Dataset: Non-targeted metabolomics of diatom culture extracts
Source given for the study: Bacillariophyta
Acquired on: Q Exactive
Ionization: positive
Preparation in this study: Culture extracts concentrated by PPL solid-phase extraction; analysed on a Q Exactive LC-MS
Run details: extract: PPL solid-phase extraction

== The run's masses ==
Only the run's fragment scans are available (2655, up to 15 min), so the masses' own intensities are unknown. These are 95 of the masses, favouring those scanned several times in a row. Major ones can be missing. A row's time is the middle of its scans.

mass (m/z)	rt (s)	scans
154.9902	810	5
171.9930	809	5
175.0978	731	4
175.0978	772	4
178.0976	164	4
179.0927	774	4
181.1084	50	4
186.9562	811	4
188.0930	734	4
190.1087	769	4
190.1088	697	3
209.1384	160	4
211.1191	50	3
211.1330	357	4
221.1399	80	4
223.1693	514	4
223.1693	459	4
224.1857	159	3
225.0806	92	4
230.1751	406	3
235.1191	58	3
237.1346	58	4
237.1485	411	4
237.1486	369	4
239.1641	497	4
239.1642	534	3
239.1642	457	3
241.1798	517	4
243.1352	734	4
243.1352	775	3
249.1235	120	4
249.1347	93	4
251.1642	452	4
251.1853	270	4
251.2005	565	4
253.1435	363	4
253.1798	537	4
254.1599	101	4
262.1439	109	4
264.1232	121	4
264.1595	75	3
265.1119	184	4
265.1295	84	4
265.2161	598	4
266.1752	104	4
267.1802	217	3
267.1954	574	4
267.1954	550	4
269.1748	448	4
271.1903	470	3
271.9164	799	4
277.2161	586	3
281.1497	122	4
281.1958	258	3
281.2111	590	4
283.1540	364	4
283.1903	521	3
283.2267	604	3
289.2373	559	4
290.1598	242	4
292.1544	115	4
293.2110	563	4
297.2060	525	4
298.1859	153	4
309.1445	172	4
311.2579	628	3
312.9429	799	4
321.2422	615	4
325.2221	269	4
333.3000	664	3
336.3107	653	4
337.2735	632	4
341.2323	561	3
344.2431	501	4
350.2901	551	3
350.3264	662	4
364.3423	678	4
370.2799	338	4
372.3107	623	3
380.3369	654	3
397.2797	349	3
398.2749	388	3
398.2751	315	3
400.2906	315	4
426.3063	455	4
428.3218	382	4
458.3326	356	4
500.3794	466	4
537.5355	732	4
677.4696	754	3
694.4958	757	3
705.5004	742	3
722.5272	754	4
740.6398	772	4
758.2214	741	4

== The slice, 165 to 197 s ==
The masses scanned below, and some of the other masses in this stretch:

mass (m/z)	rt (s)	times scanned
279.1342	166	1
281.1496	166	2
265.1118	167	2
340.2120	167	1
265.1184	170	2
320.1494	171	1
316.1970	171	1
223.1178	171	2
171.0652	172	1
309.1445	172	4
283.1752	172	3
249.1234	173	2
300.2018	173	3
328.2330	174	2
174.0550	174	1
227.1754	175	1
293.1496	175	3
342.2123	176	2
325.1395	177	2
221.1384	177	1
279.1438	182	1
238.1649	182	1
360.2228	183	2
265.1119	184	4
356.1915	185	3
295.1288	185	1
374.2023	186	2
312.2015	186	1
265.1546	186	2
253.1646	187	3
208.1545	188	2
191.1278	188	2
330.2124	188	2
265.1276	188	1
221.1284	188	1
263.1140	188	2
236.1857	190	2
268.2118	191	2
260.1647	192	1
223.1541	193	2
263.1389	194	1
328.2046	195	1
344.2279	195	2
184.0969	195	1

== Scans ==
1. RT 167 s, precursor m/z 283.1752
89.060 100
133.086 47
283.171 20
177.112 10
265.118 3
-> Level 2: Hexaethylene glycol | C12H26O7 | [M+H]+ | OCCOCCOCCOCCOCCOCCO. (Organic oxygen compounds / Organooxygen compounds).
Assigned peaks: m/z 89.060 C4H9O2+ (piece *CCOCCO); m/z 133.086 C6H13O3+ (piece *CCOCCOCCO); m/z 177.112 C8H17O4+ (piece *CCOCCOCCOCCO)

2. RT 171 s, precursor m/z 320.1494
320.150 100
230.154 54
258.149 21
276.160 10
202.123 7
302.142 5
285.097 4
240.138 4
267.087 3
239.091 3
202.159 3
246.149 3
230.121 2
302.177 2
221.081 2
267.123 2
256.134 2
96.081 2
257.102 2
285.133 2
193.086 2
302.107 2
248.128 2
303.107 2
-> Likely formula C17H21NO5 ([M+H]+, ion C17H22NO5+). Estimated probability 0.88.
Assigned peaks: m/z 202.123 C13H16NO+; m/z 202.159 C14H20N+; m/z 221.081 C12H13O4+ (loss of C5H9NO); m/z 230.154 C15H20NO+ (loss of C2H2O4); m/z 239.091 C12H15O5+ (loss of C5H7N); m/z 240.138 C16H18NO+ (loss of CH4O4); m/z 246.149 C15H20NO2+ (loss of C2H2O3); m/z 256.134 C16H18NO2+ (loss of CH2O2 + H2O); m/z 258.149 C16H20NO2+ (loss of CH2O3); m/z 267.123 C14H19O5+ (loss of C3H3N); m/z 276.160 C16H22NO3+ (loss of CO2); m/z 320.150 precursor

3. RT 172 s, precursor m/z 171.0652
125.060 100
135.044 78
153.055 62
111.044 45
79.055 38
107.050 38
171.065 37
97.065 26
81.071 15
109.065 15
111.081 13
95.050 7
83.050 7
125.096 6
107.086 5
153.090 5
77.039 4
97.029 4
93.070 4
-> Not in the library, but it fragments like Hydroxyphenyllactic acid (O=C(O)C(O)Cc1ccc(O)cc1) offset by -12.0000 = -C. That gives C8H10O4 ([M+H]+). Treat the relationship as a lead only.
Assigned peaks: m/z 79.055 C6H7+ (loss of C2H4O4); m/z 81.071 C6H9+ (loss of C2H2O4); m/z 83.050 C5H7O+ (loss of C3H4O3); m/z 93.070 C7H9+ (loss of CH2O4); m/z 95.050 C6H7O+ (loss of C2H4O3); m/z 97.065 C6H9O+ (loss of C2H2O3); m/z 107.050 C7H7O+ (loss of CH2O2 + H2O); m/z 109.065 C7H9O+ (loss of CH2O3); m/z 111.044 C6H7O2+ (loss of C2H4O2); m/z 125.060 C7H9O2+ (loss of CH2O2); m/z 135.044 C8H7O2+ (loss of 2 H2O); m/z 153.055 C8H9O3+ (loss of H2O); m/z 171.065 precursor

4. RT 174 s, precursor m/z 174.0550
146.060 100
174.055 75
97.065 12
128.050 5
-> Ion formula C10H8NO2+; adduct and structure open. Estimated probability 1.00.
Assigned peaks: m/z 128.050 C9H6N+ (loss of CH2O2); m/z 146.060 C9H8NO+ (loss of CO); m/z 174.055 precursor

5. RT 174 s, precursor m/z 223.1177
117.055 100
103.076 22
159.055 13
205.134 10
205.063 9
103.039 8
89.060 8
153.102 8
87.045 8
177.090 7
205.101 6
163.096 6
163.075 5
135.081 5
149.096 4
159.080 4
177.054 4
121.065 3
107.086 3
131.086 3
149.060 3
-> Likely formula C9H18O6 ([M+H]+, ion C9H19O6+). Estimated probability 0.96.
Assigned peaks: m/z 87.045 C4H7O2+; m/z 89.060 C4H9O2+; m/z 103.039 C4H7O3+; m/z 103.076 C5H11O2+; m/z 117.055 C5H9O3+; m/z 163.096 C7H15O4+ (loss of C2H4O2)

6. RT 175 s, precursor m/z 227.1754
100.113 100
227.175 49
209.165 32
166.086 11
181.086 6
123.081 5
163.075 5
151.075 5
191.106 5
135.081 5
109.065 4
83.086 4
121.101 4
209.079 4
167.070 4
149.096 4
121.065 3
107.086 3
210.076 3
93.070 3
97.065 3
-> Ion formula C12H23N2O2+; adduct and structure open. Estimated probability 0.96.
Assigned peaks: m/z 83.086 C6H11+; m/z 100.113 C6H14N+; m/z 109.065 C7H9O+; m/z 135.081 C9H11O+; m/z 209.165 C12H21N2O+ (loss of H2O); m/z 227.175 precursor

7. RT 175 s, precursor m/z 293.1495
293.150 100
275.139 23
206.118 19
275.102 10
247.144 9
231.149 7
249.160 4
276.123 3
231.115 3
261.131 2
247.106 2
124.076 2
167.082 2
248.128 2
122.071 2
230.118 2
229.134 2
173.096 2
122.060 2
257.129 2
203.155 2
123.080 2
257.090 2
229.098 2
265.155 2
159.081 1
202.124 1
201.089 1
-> Ion formula C15H21N2O4+; adduct and structure open. Estimated probability 0.99.
Assigned peaks: m/z 122.060 C7H8NO+; m/z 124.076 C7H10NO+; m/z 159.081 C11H11O+; m/z 167.082 C8H11N2O2+; m/z 173.096 C12H13O+; m/z 202.124 C13H16NO+ (loss of C2H5NO3); m/z 203.155 C13H19N2+ (loss of C2H2O4); m/z 206.118 C12H16NO2+ (loss of C3H5NO2); m/z 229.098 C13H13N2O2+; m/z 229.134 C14H17N2O+ (loss of CH2O2 + H2O); m/z 230.118 C14H16NO2+ (loss of CH5NO2); m/z 231.149 C14H19N2O+ (loss of CH2O3); m/z 247.144 C14H19N2O2+ (loss of CH2O2); m/z 248.128 C14H18NO3+ (loss of CH3NO); m/z 249.160 C14H21N2O2+ (loss of CO2); m/z 257.129 C15H17N2O2+ (loss of 2 H2O); m/z 265.155 C14H21N2O3+ (loss of CO); m/z 275.139 C15H19N2O3+ (loss of H2O); m/z 276.123 C15H18NO4+ (loss of NH3); m/z 293.150 precursor

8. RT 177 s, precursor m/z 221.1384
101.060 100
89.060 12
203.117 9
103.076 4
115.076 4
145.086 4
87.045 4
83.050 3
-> Likely formula C10H20O5 ([M+H]+, ion C10H21O5+). Estimated probability 0.94.
Ranked candidates for C10H20O5 [M+H]+: 2-[2-(2-methoxyethoxy)ethoxy]ethyl propanoate, CCC(=O)OCCOCCOCCOC 0.07; 1-[2-[2-(2-methoxyethoxy)ethoxy]ethoxy]propan-2-one, COCCOCCOCCOCC(C)=O (in silico) 0.05; none of these 0.88
Assigned peaks: m/z 89.060 C4H9O2+; m/z 101.060 C5H9O2+; m/z 103.076 C5H11O2+; m/z 115.076 C6H11O2+

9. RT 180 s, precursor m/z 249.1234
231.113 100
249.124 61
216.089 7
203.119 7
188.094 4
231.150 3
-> Likely formula C13H16N2O3 ([M+H]+, ion C13H17N2O3+). Estimated probability 0.90.
Ranked candidates for C13H16N2O3 [M+H]+: Cc1c(N)c(O)c2c(C)c3n(c2c1O)CCC3O 0.05; Cc1c(CO)c2c(n1C)C(=O)C=C(N(C)C)C2=O 0.05; CC1=C(N2CC2)C(=O)C(CCO)=C(N2CC2)C1=O 0.03; none of these 0.87
Assigned peaks: m/z 203.119 C12H15N2O+ (loss of CH2O2); m/z 231.113 C13H15N2O2+ (loss of H2O); m/z 249.124 precursor

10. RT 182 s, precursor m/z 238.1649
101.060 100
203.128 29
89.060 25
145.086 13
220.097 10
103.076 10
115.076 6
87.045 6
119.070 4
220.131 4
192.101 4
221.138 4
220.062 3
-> Appears at about the same time as scan 8, and the two masses fit one molecule, C10H20O5, as [M+H]+ there and [M+NH4]+ here. The ion is then C10H24NO5+.
Assigned peaks: m/z 87.045 C4H7O2+; m/z 89.060 C4H9O2+; m/z 101.060 C5H9O2+; m/z 103.076 C5H11O2+; m/z 115.076 C6H11O2+; m/z 145.086 C7H13O3+; m/z 203.128 C10H19O4+ (loss of H2O + NH3)

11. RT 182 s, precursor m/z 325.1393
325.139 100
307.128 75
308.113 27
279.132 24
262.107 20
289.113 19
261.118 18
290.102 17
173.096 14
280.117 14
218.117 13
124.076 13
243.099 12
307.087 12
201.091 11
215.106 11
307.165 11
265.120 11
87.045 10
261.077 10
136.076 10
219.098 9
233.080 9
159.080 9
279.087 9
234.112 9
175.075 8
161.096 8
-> Ion formula C15H21N2O6+; adduct and structure open. Estimated probability 0.99.
Assigned peaks: m/z 87.045 C4H7O2+; m/z 124.076 C7H10NO+; m/z 136.076 C8H10NO+; m/z 159.080 C11H11O+; m/z 161.096 C11H13O+; m/z 173.096 C12H13O+; m/z 175.075 C11H11O2+; m/z 201.091 C13H13O2+; m/z 218.117 C13H16NO2+; m/z 219.098 C8H15N2O5+; m/z 234.112 C13H16NO3+ (loss of C2H5NO3); m/z 261.077 C14H13O5+; m/z 265.120 C13H17N2O4+ (loss of C2H4O2); m/z 279.087 C14H15O6+ (loss of CH6N2); m/z 290.102 C15H16NO5+ (loss of H2O + NH3); m/z 308.113 C15H18NO6+ (loss of NH3); m/z 325.139 precursor

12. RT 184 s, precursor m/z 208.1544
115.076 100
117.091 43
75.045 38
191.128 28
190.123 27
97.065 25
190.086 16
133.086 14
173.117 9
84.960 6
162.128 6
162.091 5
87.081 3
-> Likely formula C9H18O4 ([M+NH4]+, ion C9H22NO4+). Estimated probability 0.96.
Assigned peaks: m/z 75.045 C3H7O2+; m/z 97.065 C6H9O+; m/z 115.076 C6H11O2+; m/z 117.091 C6H13O2+ (loss of C3H9NO2); m/z 133.086 C6H13O3+ (loss of C3H9NO); m/z 173.117 C9H17O3+ (loss of H2O + NH3); m/z 191.128 C9H19O4+ (loss of NH3)

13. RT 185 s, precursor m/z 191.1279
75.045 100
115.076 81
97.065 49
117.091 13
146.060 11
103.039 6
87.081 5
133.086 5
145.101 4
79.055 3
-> Appears at about the same time as scan 12, and the two masses fit one molecule, C9H18O4, as [M+NH4]+ there and [M+H]+ here. That would make the ion C9H19O4+.
Assigned peaks: m/z 75.045 C3H7O2+; m/z 87.081 C5H11O+; m/z 97.065 C6H9O+; m/z 103.039 C4H7O3+ (loss of C5H12O); m/z 115.076 C6H11O2+ (loss of C3H8O2); m/z 117.091 C6H13O2+ (loss of C3H6O2); m/z 133.086 C6H13O3+ (loss of C3H6O)

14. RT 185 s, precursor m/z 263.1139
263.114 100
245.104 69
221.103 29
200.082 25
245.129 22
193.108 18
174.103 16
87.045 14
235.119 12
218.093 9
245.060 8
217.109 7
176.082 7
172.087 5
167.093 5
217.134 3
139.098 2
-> Likely formula C12H14N4O3 ([M+H]+, ion C12H15N4O3+). Estimated probability 0.79.
Assigned peaks: m/z 87.045 C4H7O2+; m/z 167.093 C7H11N4O+ (loss of C5H4O2); m/z 172.087 C10H10N3+ (loss of C2H5NO3); m/z 174.103 C10H12N3+ (loss of C2H3NO3); m/z 176.082 C9H10N3O+ (loss of C3H5NO2); m/z 193.108 C9H13N4O+ (loss of C3H2O2); m/z 200.082 C11H10N3O+ (loss of CH5NO2); m/z 217.109 C11H13N4O+ (loss of CH2O2); m/z 218.093 C11H12N3O2+ (loss of CH3NO); m/z 221.103 C10H13N4O2+ (loss of C2H2O); m/z 235.119 C11H15N4O2+ (loss of CO); m/z 245.104 C12H13N4O2+ (loss of H2O); m/z 263.114 precursor

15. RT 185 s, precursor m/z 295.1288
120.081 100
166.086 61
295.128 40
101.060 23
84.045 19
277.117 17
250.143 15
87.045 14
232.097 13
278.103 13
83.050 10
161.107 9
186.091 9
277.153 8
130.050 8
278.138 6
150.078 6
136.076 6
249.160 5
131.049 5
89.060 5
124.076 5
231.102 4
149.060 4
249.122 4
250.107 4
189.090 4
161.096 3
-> Tentative: Glutamylphenylalanine (C14H18N2O5, [M+H]+), NC(CCC(=O)NC(Cc1ccccc1)C(=O)O)C(=O)O, or a close isomer. Belongs to Carboxylic acids and derivatives.
Assigned peaks: m/z 84.045 C4H6NO+; m/z 120.081 C8H10N+; m/z 130.050 C5H8NO3+; m/z 131.049 C9H7O+; m/z 149.060 C9H9O2+; m/z 166.086 C9H12NO2+; m/z 186.091 C12H12NO+; m/z 232.097 C13H14NO3+ (loss of CH5NO2); m/z 278.103 C14H16NO5+ (loss of NH3); m/z 295.128 precursor

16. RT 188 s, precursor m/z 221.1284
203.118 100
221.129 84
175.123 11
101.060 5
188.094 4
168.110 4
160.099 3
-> Likely formula C12H16N2O2 ([M+H]+, ion C12H17N2O2+). Estimated probability 0.73.
Assigned peaks: m/z 101.060 C5H9O2+; m/z 175.123 C11H15N2+ (loss of CH2O2); m/z 203.118 C12H15N2O+ (loss of H2O); m/z 221.129 precursor

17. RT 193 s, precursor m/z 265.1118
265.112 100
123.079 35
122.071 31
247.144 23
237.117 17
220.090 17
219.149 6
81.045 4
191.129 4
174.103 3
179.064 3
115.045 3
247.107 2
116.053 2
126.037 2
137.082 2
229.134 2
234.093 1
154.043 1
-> Ion formula C12H17N4OS+; adduct and structure open. Estimated probability 0.93.
Assigned peaks: m/z 81.045 C4H5N2+; m/z 116.053 C5H10NS+; m/z 122.071 C6H8N3+; m/z 126.037 C6H8NS+; m/z 137.082 C6H9N4+; m/z 174.103 C10H12N3+ (loss of C2H5NOS); m/z 179.064 C9H11N2S+ (loss of C3H6N2O); m/z 191.129 C10H15N4+ (loss of C2H2OS); m/z 220.090 C11H14N3S+ (loss of CH3NO); m/z 237.117 C11H17N4S+ (loss of CO); m/z 265.112 precursor

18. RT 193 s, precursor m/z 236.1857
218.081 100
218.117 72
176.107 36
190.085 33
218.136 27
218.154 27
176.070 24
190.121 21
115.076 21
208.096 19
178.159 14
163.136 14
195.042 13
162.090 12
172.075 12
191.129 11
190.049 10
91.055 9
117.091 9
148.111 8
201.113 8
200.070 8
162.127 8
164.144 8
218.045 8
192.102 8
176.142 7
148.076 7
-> Ion formula probably C11H26NO4+. This spectrum alone may not be enough to confirm it.

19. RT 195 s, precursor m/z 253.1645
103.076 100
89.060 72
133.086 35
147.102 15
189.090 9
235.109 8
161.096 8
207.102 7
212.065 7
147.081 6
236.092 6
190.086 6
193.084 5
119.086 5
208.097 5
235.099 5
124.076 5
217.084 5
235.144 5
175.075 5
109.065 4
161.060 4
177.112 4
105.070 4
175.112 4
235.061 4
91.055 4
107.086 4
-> Tentatively 2,5,8,11,14-Pentaoxahexadecan-16-ol, COCCOCCOCCOCCOCCO or a related isomer (C11H24O6, [M+H]+). Estimated probability 0.55. Likely class: Organooxygen compounds.
Ranked candidates for C11H24O6 [M+H]+: 2,5,8,11,14-Pentaoxahexadecan-16-ol, COCCOCCOCCOCCOCCO 0.21; none of these 0.79
Assigned peaks: m/z 89.060 C4H9O2+; m/z 103.076 C5H11O2+; m/z 105.070 C8H9+; m/z 109.065 C7H9O+; m/z 119.086 C9H11+; m/z 133.086 C6H13O3+; m/z 147.102 C7H15O3+; m/z 177.112 C8H17O4+ (loss of C3H8O2)

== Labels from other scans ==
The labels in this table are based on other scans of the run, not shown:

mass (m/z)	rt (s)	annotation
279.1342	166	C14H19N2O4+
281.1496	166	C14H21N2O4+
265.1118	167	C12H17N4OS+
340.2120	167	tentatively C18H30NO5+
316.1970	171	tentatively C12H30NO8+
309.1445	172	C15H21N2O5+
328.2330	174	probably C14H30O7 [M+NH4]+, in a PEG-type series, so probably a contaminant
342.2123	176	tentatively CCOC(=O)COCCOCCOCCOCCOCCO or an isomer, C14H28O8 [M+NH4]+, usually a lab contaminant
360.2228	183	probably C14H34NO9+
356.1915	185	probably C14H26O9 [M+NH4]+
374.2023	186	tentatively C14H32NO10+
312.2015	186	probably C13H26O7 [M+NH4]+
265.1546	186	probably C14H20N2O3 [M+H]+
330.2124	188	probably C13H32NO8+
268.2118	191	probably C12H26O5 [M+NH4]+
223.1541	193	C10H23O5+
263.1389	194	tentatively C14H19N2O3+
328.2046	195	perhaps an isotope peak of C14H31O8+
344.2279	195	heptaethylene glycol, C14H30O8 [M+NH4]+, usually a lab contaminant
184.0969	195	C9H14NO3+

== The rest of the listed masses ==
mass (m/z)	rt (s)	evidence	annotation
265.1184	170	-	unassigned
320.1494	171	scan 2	probably C17H21NO5 [M+H]+
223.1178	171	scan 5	probably C9H18O6 [M+H]+
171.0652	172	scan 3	probably C8H10O4 [M+H]+
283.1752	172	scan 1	putatively Hexaethylene glycol, C12H26O7 [M+H]+, usually a lab contaminant
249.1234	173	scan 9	probably C13H16N2O3 [M+H]+
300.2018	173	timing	probably [M+NH4]+ of the molecule that gives 283.1752 (putatively Hexaethylene glycol), usually a lab contaminant
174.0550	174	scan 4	C10H8NO2+
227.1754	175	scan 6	C12H23N2O2+
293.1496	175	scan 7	C15H21N2O4+
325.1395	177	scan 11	C15H21N2O6+
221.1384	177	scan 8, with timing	probably [M+H]+ of the molecule that gives 238.1649 (C10H20O5)
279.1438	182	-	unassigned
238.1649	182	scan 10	probably C10H20O5 [M+NH4]+
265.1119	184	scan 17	C12H17N4OS+
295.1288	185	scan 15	tentatively Glutamylphenylalanine or an isomer, C14H18N2O5 [M+H]+
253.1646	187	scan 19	tentatively 2,5,8,11,14-Pentaoxahexadecan-16-ol or an isomer, C11H24O6 [M+H]+, usually a lab contaminant
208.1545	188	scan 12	probably C9H18O4 [M+NH4]+
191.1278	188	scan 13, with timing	probably [M+H]+ of the molecule that gives 208.1545 (C9H18O4)
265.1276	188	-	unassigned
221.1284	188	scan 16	probably C12H16N2O2 [M+H]+
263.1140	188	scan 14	probably C12H14N4O3 [M+H]+
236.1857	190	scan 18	tentatively C11H26NO4+
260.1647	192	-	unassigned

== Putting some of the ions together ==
- At 172 s, 2 masses probably come from one molecule, putatively Hexaethylene glycol (C12H26O7), usually a lab contaminant: 283.1752 [M+H]+ and 300.2018 [M+NH4]+.
- At 182 s, 2 masses probably come from one molecule, C10H20O5: 238.1649 [M+NH4]+ and 221.1384 [M+H]+.
- At 188 s, 2 masses probably come from one molecule, C9H18O4: 208.1545 [M+NH4]+ and 191.1278 [M+H]+.